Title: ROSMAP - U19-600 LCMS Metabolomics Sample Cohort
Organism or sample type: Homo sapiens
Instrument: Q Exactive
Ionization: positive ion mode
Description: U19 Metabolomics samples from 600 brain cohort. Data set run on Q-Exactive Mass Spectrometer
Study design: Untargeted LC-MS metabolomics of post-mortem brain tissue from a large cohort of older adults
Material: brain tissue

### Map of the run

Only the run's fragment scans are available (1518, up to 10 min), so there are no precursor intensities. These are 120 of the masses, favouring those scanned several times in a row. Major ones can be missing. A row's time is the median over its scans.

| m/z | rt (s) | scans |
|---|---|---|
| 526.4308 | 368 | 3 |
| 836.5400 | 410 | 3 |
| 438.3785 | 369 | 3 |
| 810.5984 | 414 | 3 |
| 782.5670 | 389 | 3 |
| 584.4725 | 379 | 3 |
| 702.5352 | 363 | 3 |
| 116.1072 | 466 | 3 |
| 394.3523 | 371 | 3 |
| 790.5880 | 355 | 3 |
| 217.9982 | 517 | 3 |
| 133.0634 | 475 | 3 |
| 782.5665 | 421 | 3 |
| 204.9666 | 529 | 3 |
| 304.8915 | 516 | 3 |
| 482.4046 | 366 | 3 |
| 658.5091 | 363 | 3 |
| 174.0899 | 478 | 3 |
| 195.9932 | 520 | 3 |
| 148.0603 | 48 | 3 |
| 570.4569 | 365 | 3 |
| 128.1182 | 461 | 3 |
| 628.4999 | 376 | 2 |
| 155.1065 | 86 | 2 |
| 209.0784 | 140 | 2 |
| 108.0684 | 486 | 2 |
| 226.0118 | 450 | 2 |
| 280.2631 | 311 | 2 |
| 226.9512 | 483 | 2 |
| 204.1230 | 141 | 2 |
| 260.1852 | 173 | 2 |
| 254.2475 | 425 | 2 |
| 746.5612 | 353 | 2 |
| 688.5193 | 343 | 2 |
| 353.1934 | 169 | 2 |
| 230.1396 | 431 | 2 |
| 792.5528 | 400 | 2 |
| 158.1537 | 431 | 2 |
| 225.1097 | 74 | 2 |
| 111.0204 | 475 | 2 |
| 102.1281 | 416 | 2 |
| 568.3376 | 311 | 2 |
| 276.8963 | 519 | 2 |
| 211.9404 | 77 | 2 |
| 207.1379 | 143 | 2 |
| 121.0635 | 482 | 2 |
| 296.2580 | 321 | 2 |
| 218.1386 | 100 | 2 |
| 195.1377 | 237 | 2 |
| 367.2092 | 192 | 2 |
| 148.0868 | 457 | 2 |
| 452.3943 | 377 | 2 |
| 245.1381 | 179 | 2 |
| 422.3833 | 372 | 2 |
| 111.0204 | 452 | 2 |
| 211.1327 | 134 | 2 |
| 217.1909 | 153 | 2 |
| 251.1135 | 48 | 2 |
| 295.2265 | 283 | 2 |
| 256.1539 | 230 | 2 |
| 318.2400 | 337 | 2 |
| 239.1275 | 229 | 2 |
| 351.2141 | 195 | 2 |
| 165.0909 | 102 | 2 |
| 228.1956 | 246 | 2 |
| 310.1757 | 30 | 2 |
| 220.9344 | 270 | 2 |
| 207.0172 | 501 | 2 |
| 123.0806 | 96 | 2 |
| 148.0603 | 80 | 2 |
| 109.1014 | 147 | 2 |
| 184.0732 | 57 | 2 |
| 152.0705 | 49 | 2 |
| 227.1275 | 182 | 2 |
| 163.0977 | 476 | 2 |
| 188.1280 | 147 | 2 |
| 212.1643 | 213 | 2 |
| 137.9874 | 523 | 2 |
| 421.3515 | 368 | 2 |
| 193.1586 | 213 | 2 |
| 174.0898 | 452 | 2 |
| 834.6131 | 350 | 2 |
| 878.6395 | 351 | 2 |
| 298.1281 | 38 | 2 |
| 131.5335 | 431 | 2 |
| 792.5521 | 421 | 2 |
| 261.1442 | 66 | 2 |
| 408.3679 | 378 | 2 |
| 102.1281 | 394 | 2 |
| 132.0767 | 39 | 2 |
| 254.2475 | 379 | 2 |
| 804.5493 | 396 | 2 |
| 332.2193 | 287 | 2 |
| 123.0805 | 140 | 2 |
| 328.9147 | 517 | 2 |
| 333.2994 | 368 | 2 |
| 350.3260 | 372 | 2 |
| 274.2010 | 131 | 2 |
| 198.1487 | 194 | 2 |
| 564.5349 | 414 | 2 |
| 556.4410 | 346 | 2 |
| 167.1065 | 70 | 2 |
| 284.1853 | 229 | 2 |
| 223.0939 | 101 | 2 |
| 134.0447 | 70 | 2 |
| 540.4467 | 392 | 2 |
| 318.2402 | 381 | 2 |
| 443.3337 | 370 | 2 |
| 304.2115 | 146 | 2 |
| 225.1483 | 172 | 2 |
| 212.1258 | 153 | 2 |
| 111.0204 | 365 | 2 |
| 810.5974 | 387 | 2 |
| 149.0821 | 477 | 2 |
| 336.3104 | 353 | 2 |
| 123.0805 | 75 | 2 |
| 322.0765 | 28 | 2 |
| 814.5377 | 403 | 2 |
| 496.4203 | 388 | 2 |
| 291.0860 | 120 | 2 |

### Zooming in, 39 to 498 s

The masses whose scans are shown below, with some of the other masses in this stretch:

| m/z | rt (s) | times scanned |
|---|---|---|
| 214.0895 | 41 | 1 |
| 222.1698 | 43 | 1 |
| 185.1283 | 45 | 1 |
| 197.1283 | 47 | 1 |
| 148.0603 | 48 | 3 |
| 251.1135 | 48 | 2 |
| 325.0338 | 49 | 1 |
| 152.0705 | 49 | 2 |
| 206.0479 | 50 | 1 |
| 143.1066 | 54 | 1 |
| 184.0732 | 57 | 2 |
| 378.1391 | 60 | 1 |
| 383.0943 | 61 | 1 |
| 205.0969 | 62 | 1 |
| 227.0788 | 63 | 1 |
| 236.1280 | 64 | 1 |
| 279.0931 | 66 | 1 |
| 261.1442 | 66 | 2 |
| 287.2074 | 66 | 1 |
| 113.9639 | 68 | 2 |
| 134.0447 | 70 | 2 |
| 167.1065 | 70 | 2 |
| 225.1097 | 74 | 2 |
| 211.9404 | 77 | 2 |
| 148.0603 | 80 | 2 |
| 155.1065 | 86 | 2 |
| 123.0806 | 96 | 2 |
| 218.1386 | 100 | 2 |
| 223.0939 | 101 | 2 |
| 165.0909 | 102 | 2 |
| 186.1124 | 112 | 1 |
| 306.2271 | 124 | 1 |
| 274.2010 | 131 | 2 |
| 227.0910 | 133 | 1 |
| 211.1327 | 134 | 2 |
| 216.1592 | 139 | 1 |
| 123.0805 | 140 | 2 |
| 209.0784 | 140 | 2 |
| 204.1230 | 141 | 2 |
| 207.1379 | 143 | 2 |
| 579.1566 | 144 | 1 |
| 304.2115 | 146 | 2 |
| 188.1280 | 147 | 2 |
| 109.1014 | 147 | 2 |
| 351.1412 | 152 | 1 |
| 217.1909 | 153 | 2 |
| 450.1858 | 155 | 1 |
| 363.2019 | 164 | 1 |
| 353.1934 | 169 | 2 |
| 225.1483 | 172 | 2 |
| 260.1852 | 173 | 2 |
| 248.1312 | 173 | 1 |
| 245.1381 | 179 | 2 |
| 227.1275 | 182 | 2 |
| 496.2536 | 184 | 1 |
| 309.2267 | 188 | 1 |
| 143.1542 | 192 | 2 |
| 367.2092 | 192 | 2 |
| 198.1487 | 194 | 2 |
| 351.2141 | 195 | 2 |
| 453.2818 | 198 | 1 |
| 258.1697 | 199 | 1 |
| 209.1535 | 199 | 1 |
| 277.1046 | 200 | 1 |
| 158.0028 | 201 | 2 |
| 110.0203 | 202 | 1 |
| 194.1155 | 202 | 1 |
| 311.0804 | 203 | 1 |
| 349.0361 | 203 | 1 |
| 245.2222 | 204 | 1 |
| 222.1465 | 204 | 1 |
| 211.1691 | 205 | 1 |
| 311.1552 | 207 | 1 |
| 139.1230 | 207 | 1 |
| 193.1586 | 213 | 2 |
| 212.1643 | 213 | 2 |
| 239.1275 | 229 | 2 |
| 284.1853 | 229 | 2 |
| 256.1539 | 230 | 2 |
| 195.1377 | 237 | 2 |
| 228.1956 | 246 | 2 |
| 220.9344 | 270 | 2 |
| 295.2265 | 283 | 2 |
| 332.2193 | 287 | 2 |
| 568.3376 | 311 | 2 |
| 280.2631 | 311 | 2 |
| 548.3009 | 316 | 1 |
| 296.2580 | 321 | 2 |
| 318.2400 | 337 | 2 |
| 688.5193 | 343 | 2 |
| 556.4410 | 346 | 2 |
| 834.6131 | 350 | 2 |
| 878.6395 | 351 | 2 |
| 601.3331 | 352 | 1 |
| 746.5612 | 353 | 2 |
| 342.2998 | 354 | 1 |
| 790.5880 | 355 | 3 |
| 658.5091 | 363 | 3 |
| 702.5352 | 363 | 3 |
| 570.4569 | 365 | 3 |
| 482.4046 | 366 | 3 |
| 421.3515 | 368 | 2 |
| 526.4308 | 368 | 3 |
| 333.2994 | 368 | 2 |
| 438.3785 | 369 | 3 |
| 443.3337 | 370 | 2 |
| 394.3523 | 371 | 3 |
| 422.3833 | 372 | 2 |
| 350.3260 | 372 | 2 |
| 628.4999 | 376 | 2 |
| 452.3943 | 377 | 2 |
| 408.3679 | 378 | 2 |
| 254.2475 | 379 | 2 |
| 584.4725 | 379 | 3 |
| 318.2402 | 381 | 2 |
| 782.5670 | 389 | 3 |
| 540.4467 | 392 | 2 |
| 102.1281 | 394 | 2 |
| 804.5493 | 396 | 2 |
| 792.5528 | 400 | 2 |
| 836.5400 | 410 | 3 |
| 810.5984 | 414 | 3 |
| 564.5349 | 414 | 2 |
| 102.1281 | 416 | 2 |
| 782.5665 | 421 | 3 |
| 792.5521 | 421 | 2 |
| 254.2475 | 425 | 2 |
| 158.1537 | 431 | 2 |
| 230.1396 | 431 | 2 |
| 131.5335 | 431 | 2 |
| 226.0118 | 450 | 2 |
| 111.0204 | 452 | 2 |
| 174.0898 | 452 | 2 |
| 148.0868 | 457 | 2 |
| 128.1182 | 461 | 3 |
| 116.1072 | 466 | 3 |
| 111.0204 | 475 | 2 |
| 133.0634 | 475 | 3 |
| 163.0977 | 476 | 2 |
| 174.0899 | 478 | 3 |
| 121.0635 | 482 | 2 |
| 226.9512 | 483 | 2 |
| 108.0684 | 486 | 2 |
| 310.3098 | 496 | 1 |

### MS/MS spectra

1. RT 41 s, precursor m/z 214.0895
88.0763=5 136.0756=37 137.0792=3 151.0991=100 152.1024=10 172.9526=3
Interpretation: C10H16NO2S+; most likely C10H15NO2S as [M+H]+. No structure assigned. (p = 0.96). Class: Pyridines and derivatives.
Structure candidates for C10H15NO2S [M+H]+, most likely first: 4-methoxy-3,5-dimethyl-2-(methylsulfinylmethyl)pyridine, COc1c(C)cnc(CS(C)=O)c1C, p=0.15; other, p=0.85
Peak assignments: 151.0991 = C9H13NO+•; 136.0756 = C8H10NO+ loss of C2H6OS; 88.0763 = C4H10NO+

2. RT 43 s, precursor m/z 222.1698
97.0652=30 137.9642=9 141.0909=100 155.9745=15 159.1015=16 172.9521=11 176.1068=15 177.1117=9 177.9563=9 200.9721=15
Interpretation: C10H24NO4+; most likely C10H20O4 as [M+NH4]+. No structure assigned. (p = 0.98).
Peak assignments: 177.1117 = C8H17O4+ loss of C2H7N; 159.1015 = C8H15O3+; 141.0909 = C8H13O2+; 97.0652 = C6H9O+

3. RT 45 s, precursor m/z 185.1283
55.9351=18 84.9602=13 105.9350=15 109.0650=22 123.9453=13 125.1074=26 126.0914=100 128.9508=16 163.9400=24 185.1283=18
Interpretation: C9H17N2O2+; most likely C9H16N2O2 as [M+H]+. No structure assigned. (p = 0.80).
Structure candidates for C9H16N2O2 [M+H]+, most likely first: N-[3-(2-oxopyrrolidin-1-yl)propyl]acetamide, CC(=O)NCCCN1CCCC1=O, p=0.51; other, p=0.49
Peak assignments: 185.1283 = C9H17N2O2+ (precursor); 126.0914 = C7H12NO+ loss of C2H5NO; 125.1074 = C7H13N2+ loss of C2H4O2; 109.0650 = C7H9O+ loss of C2H8N2O

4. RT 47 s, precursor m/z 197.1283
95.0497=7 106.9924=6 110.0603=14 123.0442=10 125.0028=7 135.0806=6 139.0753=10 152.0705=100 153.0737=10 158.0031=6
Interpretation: Ion formula C10H17N2O2+; adduct and structure open. (p = 0.91).
Structure candidates for C10H13NO2 [M+NH4]+, most likely first: phenacetin, CCOc1ccc(NC(C)=O)cc1, p=0.11; other, p=0.89
Peak assignments: 152.0705 = C8H10NO2+ loss of C2H7N; 139.0753 = C8H11O2+ loss of C2H6N2; 135.0806 = C9H11O+ loss of CH6N2O; 123.0442 = C7H7O2+ loss of C3H10N2; 110.0603 = C6H8NO+ loss of C4H9NO; 95.0497 = C6H7O+

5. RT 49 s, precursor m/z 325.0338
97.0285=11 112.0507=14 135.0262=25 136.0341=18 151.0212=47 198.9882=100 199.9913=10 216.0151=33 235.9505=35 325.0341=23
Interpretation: C10H17N2O4S3+; most likely C10H16N2O4S3 as [M+H]+. No structure assigned. (p = 0.89). Class: Thiophenes.
Structure candidates for C10H16N2O4S3 [M+H]+, most likely first: Dorzolamide, CCNC1CC(C)S(=O)(=O)c2sc(S(N)(=O)=O)cc21, p=0.26; other, p=0.74
Peak assignments: 325.0341 = C10H17N2O4S3+ (precursor); 235.9505 = C6H6NO3S3+ loss of C4H11NO; 216.0151 = C8H10NO2S2+; 198.9882 = C8H7O2S2+; 151.0212 = C8H7OS+; 136.0341 = C8H8S+•; 135.0262 = C8H7S+; 97.0285 = C5H5O2+

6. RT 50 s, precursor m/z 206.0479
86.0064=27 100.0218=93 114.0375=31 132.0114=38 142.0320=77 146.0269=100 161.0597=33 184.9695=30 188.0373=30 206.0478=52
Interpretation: C7H12NO4S+; most likely C7H11NO4S as [M+H]+. No structure assigned. (p = 0.82). Class: Carboxylic acids and derivatives.
Structure candidates for C7H11NO4S [M+H]+, most likely first: CC(C(=O)O)C1NC(C(=O)O)CS1 (in silico), p=0.09; CC(=O)C(O)C1NC(C(=O)O)CS1 (in silico), p=0.06; other, p=0.85
Peak assignments: 206.0478 = C7H12NO4S+ (precursor); 188.0373 = C7H10NO3S+ loss of H2O; 146.0269 = C5H8NO2S+ loss of C2H4O2; 142.0320 = C6H8NOS+ loss of CH2O2 + H2O; 132.0114 = C4H6NO2S+ loss of C3H6O2; 114.0375 = C5H8NS+ loss of C2H4O4; 100.0218 = C4H6NS+; 86.0064 = C3H4NS+

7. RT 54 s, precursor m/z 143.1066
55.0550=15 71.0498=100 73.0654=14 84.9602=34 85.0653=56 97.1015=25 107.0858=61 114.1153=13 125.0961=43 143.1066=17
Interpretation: Ion formula C8H15O2+; adduct and structure open. (p = 1.00).
Peak assignments: 143.1066 = C8H15O2+ (precursor); 125.0961 = C8H13O+ loss of H2O; 107.0858 = C8H11+ loss of 2 H2O; 97.1015 = C7H13+ loss of CH2O2; 85.0653 = C5H9O+ loss of C3H6O; 73.0654 = C4H9O+ loss of C4H6O; 71.0498 = C4H7O+ loss of C4H8O; 55.0550 = C4H7+ loss of C4H8O2

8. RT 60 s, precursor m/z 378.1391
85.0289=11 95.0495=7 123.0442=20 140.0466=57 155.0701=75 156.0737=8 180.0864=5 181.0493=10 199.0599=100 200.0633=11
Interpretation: Glucosyringic acid, COc1cc(C(=O)O)cc(OC)c1OC1OC(CO)C(O)C(O)C1O or a close isomer (C15H20O10, [M+NH4]+). (p = 0.94). Class: Tannins.
Structure candidates for C15H20O10 [M+NH4]+, most likely first: Glucosyringic acid, COc1cc(C(=O)O)cc(OC)c1OC1OC(CO)C(O)C(O)C1O, p=0.40; Benzoic acid + 1O, 2MeO, O-Hex, COc1cc(C(=O)OC2OC(CO)C(O)C(O)C2O)cc(OC)c1O, p=0.12; other, p=0.48
Peak assignments: 199.0599 = C9H11O5+; 181.0493 = C9H9O4+; 180.0864 = C6H14NO5+; 155.0701 = C8H11O3+; 140.0466 = C7H8O3+•; 123.0442 = C7H7O2+; 95.0495 = C6H7O+; 85.0289 = C4H5O2+

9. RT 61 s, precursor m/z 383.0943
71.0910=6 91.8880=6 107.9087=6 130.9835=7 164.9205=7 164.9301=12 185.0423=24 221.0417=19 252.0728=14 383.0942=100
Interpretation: Appears at about the same time as scan 8, and together they fit one molecule, C15H20O10, as [M+NH4]+ there and [M+Na]+ here. So this ion is probably C15H20NaO10+.

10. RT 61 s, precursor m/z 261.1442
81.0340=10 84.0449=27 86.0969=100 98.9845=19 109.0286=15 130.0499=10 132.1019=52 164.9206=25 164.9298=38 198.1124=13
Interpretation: Tentatively gamma-Glutamylleucine, CC(C)CC(NC(=O)CCC(N)C(=O)O)C(=O)O or a related isomer (C11H20N2O5, [M+H]+). (p = 0.58). Class: Carboxylic acids and derivatives.
Peak assignments: 198.1124 = C10H16NO3+ loss of CH5NO2; 132.1019 = C6H14NO2+; 130.0499 = C5H8NO3+; 109.0286 = C6H5O2+; 86.0969 = C5H12N+; 84.0449 = C4H6NO+; 81.0340 = C5H5O+

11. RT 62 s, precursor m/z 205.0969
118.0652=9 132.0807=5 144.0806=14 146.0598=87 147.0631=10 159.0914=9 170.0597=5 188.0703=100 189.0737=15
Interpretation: Likely Tryptophan, NC(Cc1c[nH]c2ccccc12)C(=O)O (C11H12N2O2, [M+H]+). (p = 0.84). Class: Indoles and derivatives.
Structure candidates for C11H12N2O2 [M+H]+, most likely first: Tryptophan, NC(Cc1c[nH]c2ccccc12)C(=O)O, p=0.84; other, p=0.16
Peak assignments: 188.0703 = C11H10NO2+ loss of NH3; 170.0597 = C11H8NO+ loss of H2O + NH3; 159.0914 = C10H11N2+ tryptophan immonium; 146.0598 = C9H8NO+ loss of C2H5NO; 144.0806 = C10H10N+ loss of CH3NO2; 132.0807 = C9H10N+ (piece *Cc1c[nH]c2ccccc12); 118.0652 = C8H8N+ (piece *c1c[nH]c2ccccc12)

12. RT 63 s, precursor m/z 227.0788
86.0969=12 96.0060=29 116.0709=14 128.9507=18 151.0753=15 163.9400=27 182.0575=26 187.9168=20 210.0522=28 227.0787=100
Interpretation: Comes out with scan 11, and the two masses fit one molecule, C11H12N2O2, as [M+H]+ there and [M+Na]+ here. [M+Na]+ of C11H12N2O2; best candidate, uncertain: Tryptophan, NC(Cc1c[nH]c2ccccc12)C(=O)O.

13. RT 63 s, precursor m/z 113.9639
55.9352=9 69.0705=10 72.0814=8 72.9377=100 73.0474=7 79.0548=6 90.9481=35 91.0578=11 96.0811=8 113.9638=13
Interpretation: Likely iron adduct ion: FeC2H4NO+. (p = 0.97)

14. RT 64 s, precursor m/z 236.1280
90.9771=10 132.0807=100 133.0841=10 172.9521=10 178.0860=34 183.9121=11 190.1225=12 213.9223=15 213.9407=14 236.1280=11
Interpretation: Likely 2-(3-oxobutylamino)-3-phenylpropanoic acid, CC(=O)CCNC(Cc1ccccc1)C(=O)O (C13H17NO3, [M+H]+). (p = 0.70). Class: Carboxylic acids and derivatives.
Structure candidates for C13H17NO3 [M+H]+, most likely first: 2-(3-oxobutylamino)-3-phenylpropanoic acid, CC(=O)CCNC(Cc1ccccc1)C(=O)O, p=0.70; other, p=0.30
Peak assignments: 236.1280 = C13H18NO3+ (precursor); 190.1225 = C12H16NO+ loss of CH2O2; 178.0860 = C10H12NO2+ (piece *CNC(Cc1ccccc1)C(=O)O); 132.0807 = C9H10N+

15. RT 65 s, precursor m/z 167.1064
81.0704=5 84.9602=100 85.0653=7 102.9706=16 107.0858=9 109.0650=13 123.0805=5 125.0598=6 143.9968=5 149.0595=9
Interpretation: C10H15O2+; most likely C10H14O2 as [M+H]+. No structure assigned. Some main peaks are unassigned, so the spectrum may be mixed.

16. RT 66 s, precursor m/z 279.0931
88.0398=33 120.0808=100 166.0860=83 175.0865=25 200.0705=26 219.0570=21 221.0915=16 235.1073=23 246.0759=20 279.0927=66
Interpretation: By mass alone: 120.0808 C8H10N+, 88.0398 C3H6NO2+. Often a marker: 120.0808 (phenylalanine immonium); isomers are possible.

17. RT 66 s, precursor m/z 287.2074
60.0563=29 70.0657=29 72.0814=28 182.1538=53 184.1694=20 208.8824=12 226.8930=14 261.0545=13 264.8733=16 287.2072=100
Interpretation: C13H27N4O3+; most likely C13H26N4O3 as [M+H]+. No structure assigned. (p = 0.86). Class: Carboxylic acids and derivatives.
Peak assignments: 287.2072 = C13H27N4O3+ (precursor); 184.1694 = C11H22NO+; 182.1538 = C11H20NO+; 72.0814 = C4H10N+; 70.0657 = C4H8N+

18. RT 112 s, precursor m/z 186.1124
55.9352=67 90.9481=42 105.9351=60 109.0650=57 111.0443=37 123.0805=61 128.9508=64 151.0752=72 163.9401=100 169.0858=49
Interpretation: C9H16NO3+; most likely C9H12O3 as [M+NH4]+. No structure assigned. Some main peaks are unassigned, so the spectrum may be mixed.

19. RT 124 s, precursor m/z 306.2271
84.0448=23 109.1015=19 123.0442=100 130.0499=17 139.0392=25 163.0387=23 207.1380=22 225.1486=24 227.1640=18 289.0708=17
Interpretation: Ion formula C15H32NO5+; adduct and structure open. A better scan would help confirm this. (p = 0.94).
Peak assignments: 227.1640 = C13H23O3+; 225.1486 = C13H21O3+; 207.1380 = C13H19O2+; 139.0392 = C7H7O3+; 123.0442 = C7H7O2+; 109.1015 = C8H13+

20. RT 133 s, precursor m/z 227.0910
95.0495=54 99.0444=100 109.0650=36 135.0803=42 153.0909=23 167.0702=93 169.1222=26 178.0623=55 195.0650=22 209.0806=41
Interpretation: C11H15O5+; most likely C11H14O5 as [M+H]+. No structure assigned. (p = 0.83).
Peak assignments: 209.0806 = C11H13O4+ loss of H2O; 195.0650 = C10H11O4+ loss of CH4O; 178.0623 = C10H10O3+•; 167.0702 = C9H11O3+ loss of C2H4O2; 153.0909 = C9H13O2+ loss of C2H2O3; 135.0803 = C9H11O+ loss of C2H4O4; 109.0650 = C7H9O+; 99.0444 = C5H7O2+; 95.0495 = C6H7O+

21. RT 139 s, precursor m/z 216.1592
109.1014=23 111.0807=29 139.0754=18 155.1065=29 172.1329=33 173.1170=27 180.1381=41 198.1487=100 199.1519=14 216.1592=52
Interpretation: C11H22NO3+; most likely C11H21NO3 as [M+H]+. No structure assigned. (p = 0.89).
Peak assignments: 216.1592 = C11H22NO3+ (precursor); 198.1487 = C11H20NO2+ loss of H2O; 180.1381 = C11H18NO+ loss of 2 H2O; 173.1170 = C9H17O3+ loss of C2H5N; 172.1329 = C9H18NO2+ loss of C2H4O; 155.1065 = C9H15O2+ loss of C2H7NO; 139.0754 = C8H11O2+; 111.0807 = C7H11O+; 109.1014 = C8H13+

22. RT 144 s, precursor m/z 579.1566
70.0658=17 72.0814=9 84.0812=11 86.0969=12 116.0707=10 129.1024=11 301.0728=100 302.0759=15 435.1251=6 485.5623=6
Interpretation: Best ion formula, uncertain: C24H28N8NaO4S2+. (p = 0.64).
Peak assignments: 129.1024 = C6H13N2O+; 116.0707 = C5H10NO2+; 86.0969 = C5H12N+; 84.0812 = C5H10N+; 72.0814 = C4H10N+; 70.0658 = C4H8N+

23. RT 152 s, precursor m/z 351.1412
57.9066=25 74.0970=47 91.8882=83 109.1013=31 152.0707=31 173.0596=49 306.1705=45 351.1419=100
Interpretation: Best ion formula, uncertain: C16H24NaO7+. Another ion of the same compound would help confirm this.

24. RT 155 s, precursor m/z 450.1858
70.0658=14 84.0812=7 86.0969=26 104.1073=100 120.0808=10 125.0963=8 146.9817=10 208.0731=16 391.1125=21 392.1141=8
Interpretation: Probably LPC 9:1;O2, C17H34NO9P, as [M+Na]+. (p = 0.88).
Peak assignments: 146.9817 = C2H5NaO4P+; 125.0963 = C8H13O+; 120.0808 = C8H10N+; 104.1073 = C5H14NO+; 86.0969 = C5H12N+; 84.0812 = C5H10N+; 70.0658 = C4H8N+

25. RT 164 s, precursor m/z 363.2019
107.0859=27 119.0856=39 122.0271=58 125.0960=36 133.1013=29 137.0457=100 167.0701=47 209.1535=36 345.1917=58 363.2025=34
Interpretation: Neutral losses: H2O to 345.1917. By mass alone: 137.0457 C5H5N4O+, 133.1013 C10H13+, 125.0960 C8H13O+, 119.0856 C9H11+, 107.0859 C8H11+.

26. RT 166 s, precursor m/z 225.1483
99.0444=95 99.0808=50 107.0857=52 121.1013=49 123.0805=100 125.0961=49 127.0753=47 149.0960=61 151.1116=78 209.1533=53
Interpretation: C13H21O3+; most likely C13H20O3 as [M+H]+. No structure assigned. (p = 0.83).
Peak assignments: 151.1116 = C10H15O+ loss of C3H6O2; 149.0960 = C10H13O+ loss of C3H8O2; 127.0753 = C7H11O2+ loss of C6H10O; 125.0961 = C8H13O+; 123.0805 = C8H11O+; 121.1013 = C9H13+; 107.0857 = C8H11+; 99.0808 = C6H11O+; 99.0444 = C5H7O2+

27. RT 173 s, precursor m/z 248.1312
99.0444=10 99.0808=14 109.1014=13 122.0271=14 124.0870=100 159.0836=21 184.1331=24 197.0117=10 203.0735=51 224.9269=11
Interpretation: Neutral losses: C2H7N to 203.0735. By mass alone: 109.1014 C8H13+, 99.0808 C6H11O+, 99.0444 C5H7O2+.

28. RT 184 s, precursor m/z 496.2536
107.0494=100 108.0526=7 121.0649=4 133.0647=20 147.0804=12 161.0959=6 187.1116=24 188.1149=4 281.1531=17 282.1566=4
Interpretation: Tentatively OCC1OC(OC(CCc2ccc(O)cc2)CC(O)CCc2ccc(O)cc2)C(O)C(O)C1O or a related isomer (C25H34O9, [M+NH4]+). (p = 0.51).
Peak assignments: 187.1116 = C13H15O+; 161.0959 = C11H13O+; 147.0804 = C10H11O+; 133.0647 = C9H9O+; 121.0649 = C8H9O+; 107.0494 = C7H7O+

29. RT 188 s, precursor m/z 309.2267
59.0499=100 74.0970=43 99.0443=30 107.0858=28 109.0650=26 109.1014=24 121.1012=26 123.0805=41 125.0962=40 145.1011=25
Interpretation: C15H33O6+; most likely C15H32O6 as [M+H]+. No structure assigned. (p = 0.75).
Peak assignments: 145.1011 = C11H13+; 125.0962 = C8H13O+; 123.0805 = C8H11O+; 121.1012 = C9H13+; 109.1014 = C8H13+; 109.0650 = C7H9O+; 107.0858 = C8H11+; 99.0443 = C5H7O2+; 59.0499 = C3H7O+

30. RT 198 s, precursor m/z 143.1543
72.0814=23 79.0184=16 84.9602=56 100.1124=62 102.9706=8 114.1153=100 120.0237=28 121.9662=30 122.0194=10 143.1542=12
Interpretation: C8H19N2+; most likely C8H18N2 as [M+H]+. No structure assigned. (p = 0.73).
Peak assignments: 143.1542 = C8H19N2+ (precursor); 100.1124 = C6H14N+ loss of C2H5N; 72.0814 = C4H10N+ loss of C4H9N

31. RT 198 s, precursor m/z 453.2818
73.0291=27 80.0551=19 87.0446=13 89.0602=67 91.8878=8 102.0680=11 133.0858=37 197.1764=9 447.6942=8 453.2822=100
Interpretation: By mass alone: 133.0858 C6H13O3+, 89.0602 C4H9O2+, 87.0446 C4H7O2+. Often a marker: 133.0858 (polyethylene glycol unit), 89.0602 (polyethylene glycol unit); isomers are possible.

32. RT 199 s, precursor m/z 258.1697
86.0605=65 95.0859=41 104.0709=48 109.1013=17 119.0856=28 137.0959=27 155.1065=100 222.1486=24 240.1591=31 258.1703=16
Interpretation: C13H24NO4+; most likely C13H23NO4 as [M+H]+. No structure assigned. (p = 0.87).
Peak assignments: 258.1703 = C13H24NO4+ (precursor); 240.1591 = C13H22NO3+ loss of H2O; 222.1486 = C13H20NO2+ loss of 2 H2O; 155.1065 = C9H15O2+; 137.0959 = C9H13O+; 119.0856 = C9H11+; 109.1013 = C8H13+; 104.0709 = C4H10NO2+; 95.0859 = C7H11+; 86.0605 = C4H8NO+

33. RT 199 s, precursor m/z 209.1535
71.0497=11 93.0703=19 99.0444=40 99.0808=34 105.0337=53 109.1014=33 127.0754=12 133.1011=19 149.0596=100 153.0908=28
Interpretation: C13H21O2+; most likely C13H20O2 as [M+H]+. No structure assigned. (p = 0.88).
Peak assignments: 153.0908 = C9H13O2+ loss of C4H8; 133.1011 = C10H13+ loss of C3H8O2; 127.0754 = C7H11O2+ loss of C6H10; 109.1014 = C8H13+; 105.0337 = C7H5O+; 99.0808 = C6H11O+; 99.0444 = C5H7O2+; 93.0703 = C7H9+; 71.0497 = C4H7O+

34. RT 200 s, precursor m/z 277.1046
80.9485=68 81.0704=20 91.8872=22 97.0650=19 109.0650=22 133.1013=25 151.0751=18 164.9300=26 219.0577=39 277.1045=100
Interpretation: Ion formula C13H18NaO5+; adduct and structure open. Another ion of the same compound would help confirm this.

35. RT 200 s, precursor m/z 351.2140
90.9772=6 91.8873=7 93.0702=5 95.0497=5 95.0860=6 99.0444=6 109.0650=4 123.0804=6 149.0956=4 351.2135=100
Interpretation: Best ion formula, uncertain: C18H32NaO5+. Another ion of the same compound would help confirm this. (p = 0.84).
Peak assignments: 351.2135 = C18H32NaO5+ (precursor); 149.0956 = C10H13O+; 123.0804 = C8H11O+; 109.0650 = C7H9O+; 99.0444 = C5H7O2+; 95.0860 = C7H11+; 95.0497 = C6H7O+; 93.0702 = C7H9+

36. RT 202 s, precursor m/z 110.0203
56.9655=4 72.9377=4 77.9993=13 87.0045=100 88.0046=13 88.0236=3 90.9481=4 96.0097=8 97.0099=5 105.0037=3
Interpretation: Reads as inorganic or metal-containing ion. A better scan would help confirm this. (p = 0.89)

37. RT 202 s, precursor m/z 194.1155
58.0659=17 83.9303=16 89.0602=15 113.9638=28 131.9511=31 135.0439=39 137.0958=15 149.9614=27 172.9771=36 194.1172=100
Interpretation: Reads as inorganic or metal-containing ion. A better scan would help confirm this. (p = 0.78)

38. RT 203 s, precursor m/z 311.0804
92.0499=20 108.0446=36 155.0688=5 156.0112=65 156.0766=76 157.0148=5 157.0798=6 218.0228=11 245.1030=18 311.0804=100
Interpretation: Likely Sulfadimethoxine, COc1cc(NS(=O)(=O)c2ccc(N)cc2)nc(OC)n1 (C12H14N4O4S, [M+H]+). (p = 0.79). Class: Benzene and substituted derivatives.
Structure candidates for C12H14N4O4S [M+H]+, most likely first: Sulfadimethoxine, COc1cc(NS(=O)(=O)c2ccc(N)cc2)nc(OC)n1, p=0.79; sulphamoprine, COc1cc(OC)nc(NS(=O)(=O)c2ccc(N)cc2)n1, p=0.09; Sulfadoxine, COc1ncnc(NS(=O)(=O)c2ccc(N)cc2)c1OC, p=0.05; other, p=0.07
Peak assignments: 311.0804 = C12H15N4O4S+ (precursor); 245.1030 = C12H13N4O2+ loss of H2O2S; 218.0228 = C6H8N3O4S+ (piece *S(=O)(=O)Nc1cc(OC)nc(OC)n1); 156.0766 = C6H10N3O2+ (piece *Nc1cc(OC)nc(OC)n1); 156.0112 = C6H6NO2S+ (piece *S(=O)(=O)c1ccc(N)cc1); 108.0446 = C6H6NO+; 92.0499 = C6H6N+ (piece *c1ccc(N)cc1)

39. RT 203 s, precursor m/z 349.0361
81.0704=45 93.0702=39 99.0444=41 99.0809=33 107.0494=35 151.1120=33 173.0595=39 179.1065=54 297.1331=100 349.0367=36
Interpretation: Comes out with scan 38, and the two masses fit one molecule, C12H14N4O4S, as [M+H]+ there and [M+K]+ here. That would make the ion C12H14KN4O4S+.
Peak assignments: 349.0367 = C12H14KN4O4S+ (precursor); 179.1065 = C9H13N3O+•; 107.0494 = C7H7O+; 99.0809 = C6H11O+; 99.0444 = C5H7O2+; 93.0702 = C7H9+; 81.0704 = C6H9+

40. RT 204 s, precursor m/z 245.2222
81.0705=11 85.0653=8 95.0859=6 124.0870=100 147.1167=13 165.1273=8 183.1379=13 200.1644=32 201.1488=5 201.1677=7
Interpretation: Neutral losses: C2H7N to 200.1644. By mass alone: 85.0653 C5H9O+.

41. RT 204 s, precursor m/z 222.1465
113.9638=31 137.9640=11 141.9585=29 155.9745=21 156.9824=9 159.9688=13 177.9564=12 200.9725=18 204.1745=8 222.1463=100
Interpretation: Best ion formula, uncertain: C11H21NNaO2+. Another ion of the same compound would help confirm this. Some main peaks are unassigned, so the spectrum may be mixed.

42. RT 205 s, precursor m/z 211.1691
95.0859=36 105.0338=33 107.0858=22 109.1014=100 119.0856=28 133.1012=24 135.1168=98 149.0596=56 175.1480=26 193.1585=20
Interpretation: C13H23O2+; most likely C13H22O2 as [M+H]+. No structure assigned. (p = 0.83).
Peak assignments: 193.1585 = C13H21O+ loss of H2O; 175.1480 = C13H19+ loss of 2 H2O; 135.1168 = C10H15+ loss of C3H8O2; 133.1012 = C10H13+; 109.1014 = C8H13+; 107.0858 = C8H11+; 95.0859 = C7H11+

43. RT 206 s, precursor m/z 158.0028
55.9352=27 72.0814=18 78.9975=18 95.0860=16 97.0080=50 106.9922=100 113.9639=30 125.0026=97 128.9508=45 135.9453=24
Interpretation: Not annotated.

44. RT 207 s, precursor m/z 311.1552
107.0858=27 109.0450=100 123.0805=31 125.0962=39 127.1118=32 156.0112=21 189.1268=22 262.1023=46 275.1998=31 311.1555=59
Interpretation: [M+H]+ of C19H19FN2O; best candidate, uncertain: N-desmethyl-citalopram, CNCCCC1(c2ccc(F)cc2)OCc2cc(C#N)ccc21. (p = 0.58).
Structure candidates for C19H19FN2O [M+H]+, most likely first: N-desmethyl-citalopram, CNCCCC1(c2ccc(F)cc2)OCc2cc(C#N)ccc21, p=0.58; [C-]#[N+]c1ccc2c(c1)COC2(CCCNC)c1ccc(F)cc1, p=0.27; other, p=0.15
Peak assignments: 311.1555 = C19H20FN2O+ (precursor); 262.1023 = C18H13FN+; 127.1118 = C8H15O+; 125.0962 = C8H13O+; 123.0805 = C8H11O+; 109.0450 = C7H6F+; 107.0858 = C8H11+

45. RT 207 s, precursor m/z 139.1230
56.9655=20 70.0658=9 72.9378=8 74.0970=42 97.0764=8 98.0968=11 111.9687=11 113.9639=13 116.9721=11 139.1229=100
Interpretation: Best ion formula, uncertain: C8H15N2+. The call may need more than this one scan. (p = 0.73).
Peak assignments: 139.1229 = C8H15N2+ (precursor); 98.0968 = C6H12N+ loss of C2H3N; 97.0764 = C5H9N2+ loss of C3H6; 74.0970 = C4H12N+ loss of C4H3N; 70.0658 = C4H8N+ loss of C4H7N

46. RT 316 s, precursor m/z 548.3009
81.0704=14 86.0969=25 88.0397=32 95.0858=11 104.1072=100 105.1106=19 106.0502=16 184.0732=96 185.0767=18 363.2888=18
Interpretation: By mass alone: 106.0502 C3H8NO3+, 104.1072 C5H14NO+, 95.0858 C7H11+, 88.0397 C3H6NO2+, 86.0969 C5H12N+, 81.0704 C6H9+. Often a marker: 104.1072 (choline); isomers are possible. Tentative formulas, best first: C28H47NNaO6S+ 0.15.

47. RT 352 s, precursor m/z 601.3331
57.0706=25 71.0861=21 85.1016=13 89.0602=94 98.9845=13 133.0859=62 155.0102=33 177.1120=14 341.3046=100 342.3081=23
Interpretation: Ion formula C27H54O12P+; adduct and structure open. (p = 0.97).
Peak assignments: 177.1120 = C8H17O4+; 155.0102 = C3H8O5P+; 133.0859 = C6H13O3+; 98.9845 = H4O4P+; 89.0602 = C4H9O2+; 85.1016 = C6H13+; 71.0861 = C5H11+; 57.0706 = C4H9+

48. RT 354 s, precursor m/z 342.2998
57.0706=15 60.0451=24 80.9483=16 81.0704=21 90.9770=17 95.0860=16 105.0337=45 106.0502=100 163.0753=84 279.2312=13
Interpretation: C20H40NO3+; most likely C20H39NO3 as [M+H]+. No structure assigned. (p = 0.71).
Peak assignments: 106.0502 = C3H8NO3+; 105.0337 = C7H5O+; 95.0860 = C7H11+; 81.0704 = C6H9+; 60.0451 = C2H6NO+; 57.0706 = C4H9+

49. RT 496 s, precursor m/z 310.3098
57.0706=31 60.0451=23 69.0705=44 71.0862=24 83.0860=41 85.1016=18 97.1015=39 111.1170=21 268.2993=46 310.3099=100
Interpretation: Ion formula C20H40NO+; adduct and structure open. (p = 1.00).
Peak assignments: 310.3099 = C20H40NO+ (precursor); 111.1170 = C8H15+; 97.1015 = C7H13+; 85.1016 = C6H13+; 83.0860 = C6H11+; 71.0862 = C5H11+; 69.0705 = C5H9+; 60.0451 = C2H6NO+; 57.0706 = C4H9+

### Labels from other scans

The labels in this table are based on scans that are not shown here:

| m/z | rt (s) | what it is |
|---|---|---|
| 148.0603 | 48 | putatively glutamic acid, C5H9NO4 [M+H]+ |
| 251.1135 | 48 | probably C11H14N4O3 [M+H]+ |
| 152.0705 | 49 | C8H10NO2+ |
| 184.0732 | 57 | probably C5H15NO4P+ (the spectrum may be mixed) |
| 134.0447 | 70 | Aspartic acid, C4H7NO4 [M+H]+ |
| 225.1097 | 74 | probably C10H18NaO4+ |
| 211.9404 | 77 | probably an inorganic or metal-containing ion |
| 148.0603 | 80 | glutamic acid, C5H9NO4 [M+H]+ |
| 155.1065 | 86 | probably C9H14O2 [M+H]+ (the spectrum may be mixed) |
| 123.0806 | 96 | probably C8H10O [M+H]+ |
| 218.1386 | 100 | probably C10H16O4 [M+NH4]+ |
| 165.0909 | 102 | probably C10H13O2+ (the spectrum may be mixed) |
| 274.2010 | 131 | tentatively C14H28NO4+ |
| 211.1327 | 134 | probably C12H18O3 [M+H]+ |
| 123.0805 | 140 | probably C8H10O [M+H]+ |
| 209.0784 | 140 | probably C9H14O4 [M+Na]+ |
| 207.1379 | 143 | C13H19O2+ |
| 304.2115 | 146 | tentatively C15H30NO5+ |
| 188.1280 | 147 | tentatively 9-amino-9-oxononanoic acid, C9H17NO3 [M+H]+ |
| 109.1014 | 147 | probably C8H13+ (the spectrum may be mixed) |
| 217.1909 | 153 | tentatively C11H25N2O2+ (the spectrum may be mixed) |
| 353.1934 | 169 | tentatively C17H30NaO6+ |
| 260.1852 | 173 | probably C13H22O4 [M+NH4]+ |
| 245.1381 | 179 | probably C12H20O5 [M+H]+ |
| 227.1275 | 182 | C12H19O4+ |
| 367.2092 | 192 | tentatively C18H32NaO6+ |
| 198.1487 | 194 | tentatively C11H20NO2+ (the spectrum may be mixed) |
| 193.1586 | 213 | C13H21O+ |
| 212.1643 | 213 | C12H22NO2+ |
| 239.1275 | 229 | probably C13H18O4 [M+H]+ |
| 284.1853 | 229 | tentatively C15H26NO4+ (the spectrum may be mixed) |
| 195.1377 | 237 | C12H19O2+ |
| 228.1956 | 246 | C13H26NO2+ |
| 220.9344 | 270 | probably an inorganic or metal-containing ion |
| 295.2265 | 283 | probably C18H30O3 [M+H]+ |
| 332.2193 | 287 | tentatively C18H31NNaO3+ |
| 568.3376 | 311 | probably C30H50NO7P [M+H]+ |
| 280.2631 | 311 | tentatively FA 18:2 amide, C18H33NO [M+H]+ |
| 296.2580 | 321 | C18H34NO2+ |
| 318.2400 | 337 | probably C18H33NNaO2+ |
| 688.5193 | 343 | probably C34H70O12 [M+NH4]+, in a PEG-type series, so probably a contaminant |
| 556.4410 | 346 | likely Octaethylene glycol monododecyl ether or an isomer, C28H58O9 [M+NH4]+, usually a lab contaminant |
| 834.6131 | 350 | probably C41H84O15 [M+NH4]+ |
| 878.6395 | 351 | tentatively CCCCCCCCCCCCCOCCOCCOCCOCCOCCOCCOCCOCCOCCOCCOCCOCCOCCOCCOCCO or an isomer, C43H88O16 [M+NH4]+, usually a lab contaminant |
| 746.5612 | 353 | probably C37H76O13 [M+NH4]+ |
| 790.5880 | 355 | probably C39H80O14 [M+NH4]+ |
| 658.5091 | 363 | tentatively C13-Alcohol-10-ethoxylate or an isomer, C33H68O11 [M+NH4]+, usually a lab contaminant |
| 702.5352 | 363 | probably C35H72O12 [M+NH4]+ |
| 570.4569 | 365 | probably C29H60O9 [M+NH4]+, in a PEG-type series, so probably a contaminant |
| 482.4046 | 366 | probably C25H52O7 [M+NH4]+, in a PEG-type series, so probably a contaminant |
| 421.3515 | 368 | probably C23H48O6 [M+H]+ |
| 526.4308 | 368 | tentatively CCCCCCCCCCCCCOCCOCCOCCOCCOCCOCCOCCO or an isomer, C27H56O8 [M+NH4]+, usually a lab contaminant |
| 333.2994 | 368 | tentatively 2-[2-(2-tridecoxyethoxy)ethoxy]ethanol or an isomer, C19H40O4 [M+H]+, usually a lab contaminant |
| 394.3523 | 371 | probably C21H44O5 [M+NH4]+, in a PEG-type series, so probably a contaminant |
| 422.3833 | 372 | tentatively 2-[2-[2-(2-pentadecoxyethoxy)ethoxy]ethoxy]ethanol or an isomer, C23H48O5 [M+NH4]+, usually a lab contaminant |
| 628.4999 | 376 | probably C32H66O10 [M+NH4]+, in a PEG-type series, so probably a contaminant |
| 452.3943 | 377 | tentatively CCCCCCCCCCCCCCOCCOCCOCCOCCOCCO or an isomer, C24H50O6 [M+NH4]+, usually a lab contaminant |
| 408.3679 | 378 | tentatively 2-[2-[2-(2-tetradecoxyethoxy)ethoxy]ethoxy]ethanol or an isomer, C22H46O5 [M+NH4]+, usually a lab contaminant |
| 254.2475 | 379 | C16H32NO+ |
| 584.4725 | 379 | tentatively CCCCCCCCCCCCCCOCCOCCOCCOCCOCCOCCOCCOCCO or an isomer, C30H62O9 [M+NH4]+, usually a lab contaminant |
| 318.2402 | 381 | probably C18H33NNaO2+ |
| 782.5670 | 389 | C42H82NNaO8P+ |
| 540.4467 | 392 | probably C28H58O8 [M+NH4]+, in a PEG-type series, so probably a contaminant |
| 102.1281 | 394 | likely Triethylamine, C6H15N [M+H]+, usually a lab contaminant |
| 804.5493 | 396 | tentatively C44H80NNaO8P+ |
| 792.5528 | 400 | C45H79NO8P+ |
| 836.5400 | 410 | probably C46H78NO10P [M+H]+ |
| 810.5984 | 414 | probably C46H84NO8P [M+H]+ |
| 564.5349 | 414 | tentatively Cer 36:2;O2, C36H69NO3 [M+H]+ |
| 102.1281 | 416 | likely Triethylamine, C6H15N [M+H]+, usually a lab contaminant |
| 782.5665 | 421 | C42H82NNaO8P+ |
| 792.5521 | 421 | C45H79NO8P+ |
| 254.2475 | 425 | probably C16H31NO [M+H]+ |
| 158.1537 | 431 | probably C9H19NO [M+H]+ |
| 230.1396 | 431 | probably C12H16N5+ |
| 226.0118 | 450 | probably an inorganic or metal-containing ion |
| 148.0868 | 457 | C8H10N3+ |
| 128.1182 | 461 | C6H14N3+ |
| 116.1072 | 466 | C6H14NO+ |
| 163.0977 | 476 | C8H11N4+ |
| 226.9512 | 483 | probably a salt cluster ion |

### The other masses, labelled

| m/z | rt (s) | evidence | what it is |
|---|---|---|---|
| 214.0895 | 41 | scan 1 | probably C10H15NO2S [M+H]+ |
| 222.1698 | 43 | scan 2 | probably C10H20O4 [M+NH4]+ |
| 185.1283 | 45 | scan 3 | probably C9H16N2O2 [M+H]+ |
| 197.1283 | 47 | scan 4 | C10H17N2O2+ |
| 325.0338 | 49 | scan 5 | probably C10H16N2O4S3 [M+H]+ |
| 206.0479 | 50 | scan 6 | probably C7H11NO4S [M+H]+ |
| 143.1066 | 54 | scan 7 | C8H15O2+ |
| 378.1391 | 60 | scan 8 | Glucosyringic acid or an isomer, C15H20O10 [M+NH4]+ |
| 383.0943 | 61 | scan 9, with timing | probably [M+Na]+ of the molecule that gives 378.1391 (Glucosyringic acid or an isomer) |
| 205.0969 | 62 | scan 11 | likely Tryptophan, C11H12N2O2 [M+H]+ |
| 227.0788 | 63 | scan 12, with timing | probably [M+Na]+ of the molecule that gives 205.0969 (likely Tryptophan) |
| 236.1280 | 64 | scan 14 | likely 2-(3-oxobutylamino)-3-phenylpropanoic acid, C13H17NO3 [M+H]+ |
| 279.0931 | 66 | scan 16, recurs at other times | unknown (perhaps background, or a peak's tail) |
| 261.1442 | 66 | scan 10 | tentatively gamma-Glutamylleucine or an isomer, C11H20N2O5 [M+H]+ |
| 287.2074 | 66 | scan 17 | probably C13H26N4O3 [M+H]+ |
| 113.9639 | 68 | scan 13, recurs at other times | probably an iron adduct ion (perhaps background, or a peak's tail) |
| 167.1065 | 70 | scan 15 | probably C10H14O2 [M+H]+ (the spectrum may be mixed) |
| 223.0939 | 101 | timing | probably [M+Na]+ of the molecule that gives 218.1386 (C10H16O4) |
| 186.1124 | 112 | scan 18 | probably C9H12O3 [M+NH4]+ (the spectrum may be mixed) |
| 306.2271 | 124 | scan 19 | probably C15H32NO5+ |
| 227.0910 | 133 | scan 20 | probably C11H14O5 [M+H]+ |
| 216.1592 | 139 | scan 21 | probably C11H21NO3 [M+H]+ |
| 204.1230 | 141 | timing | probably [M+NH4]+ of the molecule that gives 209.0784 (C9H14O4) |
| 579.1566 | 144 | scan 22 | tentatively C24H28N8NaO4S2+ |
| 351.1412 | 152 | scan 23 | tentatively C16H24NaO7+ |
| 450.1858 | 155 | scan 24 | likely LPC 9:1;O2, C17H34NO9P [M+Na]+ |
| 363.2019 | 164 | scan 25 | unknown |
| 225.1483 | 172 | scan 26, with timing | probably [M+H-H2O]+ of the molecule that gives 260.1852 (C13H22O4) |
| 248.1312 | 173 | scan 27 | unknown |
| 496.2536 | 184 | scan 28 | tentatively OCC1OC(OC(CCc2ccc(O)cc2)CC(O)CCc2ccc(O)cc2)C(O)C(O)C1O or an isomer, C25H34O9 [M+NH4]+ |
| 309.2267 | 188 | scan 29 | probably C15H32O6 [M+H]+ |
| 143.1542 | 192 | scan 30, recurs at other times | probably C8H18N2 [M+H]+ (perhaps background, or a peak's tail) |
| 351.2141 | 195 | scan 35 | tentatively C18H32NaO5+ |
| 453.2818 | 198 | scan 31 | unknown |
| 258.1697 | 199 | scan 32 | probably C13H23NO4 [M+H]+ |
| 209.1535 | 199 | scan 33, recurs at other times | probably C13H20O2 [M+H]+ (perhaps background, or a peak's tail) |
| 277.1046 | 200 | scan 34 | probably C13H18NaO5+ |
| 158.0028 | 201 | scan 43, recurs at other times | unknown (perhaps background, or a peak's tail) |
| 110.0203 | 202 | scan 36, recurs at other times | probably an inorganic or metal-containing ion (perhaps background, or a peak's tail) |
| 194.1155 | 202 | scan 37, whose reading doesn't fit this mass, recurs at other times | unknown (perhaps background, or a peak's tail) |
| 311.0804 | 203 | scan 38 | likely Sulfadimethoxine, C12H14N4O4S [M+H]+, often an added standard |
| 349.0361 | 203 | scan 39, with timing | probably [M+K]+ of the molecule that gives 311.0804 (likely Sulfadimethoxine), often an added standard |
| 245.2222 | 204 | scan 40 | unknown |
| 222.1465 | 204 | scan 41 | tentatively C11H21NNaO2+ (the spectrum may be mixed) |
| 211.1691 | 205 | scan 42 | probably C13H22O2 [M+H]+ |
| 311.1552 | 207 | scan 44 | tentatively N-desmethyl-citalopram, C19H19FN2O [M+H]+ |
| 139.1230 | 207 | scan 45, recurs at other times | tentatively C8H15N2+ (perhaps background, or a peak's tail) |
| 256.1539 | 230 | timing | probably [M+NH4]+ of the molecule that gives 239.1275 (C13H18O4) |
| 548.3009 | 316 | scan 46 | unknown |
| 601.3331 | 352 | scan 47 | C27H54O12P+ |
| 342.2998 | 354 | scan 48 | probably C20H39NO3 [M+H]+ |
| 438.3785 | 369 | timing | probably [M+NH4]+ of the molecule that gives 421.3515 (C23H48O6) |
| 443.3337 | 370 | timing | probably [M+Na]+ of the molecule that gives 421.3515 (C23H48O6) |
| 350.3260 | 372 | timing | probably [M+NH4]+ of the molecule that gives 333.2994 (tentatively 2-[2-(2-tridecoxyethoxy)ethoxy]ethanol or an isomer), usually a lab contaminant |
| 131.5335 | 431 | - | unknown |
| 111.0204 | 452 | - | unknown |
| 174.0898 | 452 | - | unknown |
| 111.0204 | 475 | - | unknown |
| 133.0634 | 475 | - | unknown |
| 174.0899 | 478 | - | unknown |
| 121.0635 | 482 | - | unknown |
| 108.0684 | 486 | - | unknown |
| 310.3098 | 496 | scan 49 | C20H40NO+ |

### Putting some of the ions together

- At 60 s, 2 masses probably come from one molecule, Glucosyringic acid or an isomer (C15H20O10): 378.1391 [M+NH4]+ and 383.0943 [M+Na]+.
- At 62 s, 2 masses probably come from one molecule, likely Tryptophan (C11H12N2O2): 205.0969 [M+H]+ and 227.0788 [M+Na]+.
- At 100 s, 2 masses probably come from one molecule, C10H16O4: 218.1386 [M+NH4]+ and 223.0939 [M+Na]+.
- At 140 s, 2 masses probably come from one molecule, C9H14O4: 209.0784 [M+Na]+ and 204.1230 [M+NH4]+.
- At 173 s, 2 masses probably come from one molecule, C13H22O4: 260.1852 [M+NH4]+ and 225.1483 [M+H-H2O]+.
- At 203 s, 2 masses probably come from one molecule, likely Sulfadimethoxine (C12H14N4O4S), often an added standard: 311.0804 [M+H]+ and 349.0361 [M+K]+.
- At 229 s, 2 masses probably come from one molecule, C13H18O4: 239.1275 [M+H]+ and 256.1539 [M+NH4]+.
- At 368 s, 3 masses probably come from one molecule, C23H48O6: 421.3515 [M+H]+, 443.3337 [M+Na]+ and 438.3785 [M+NH4]+.
- At 368 s, 2 masses probably come from one molecule, tentatively 2-[2-(2-tridecoxyethoxy)ethoxy]ethanol or an isomer (C19H40O4), usually a lab contaminant: 333.2994 [M+H]+ and 350.3260 [M+NH4]+.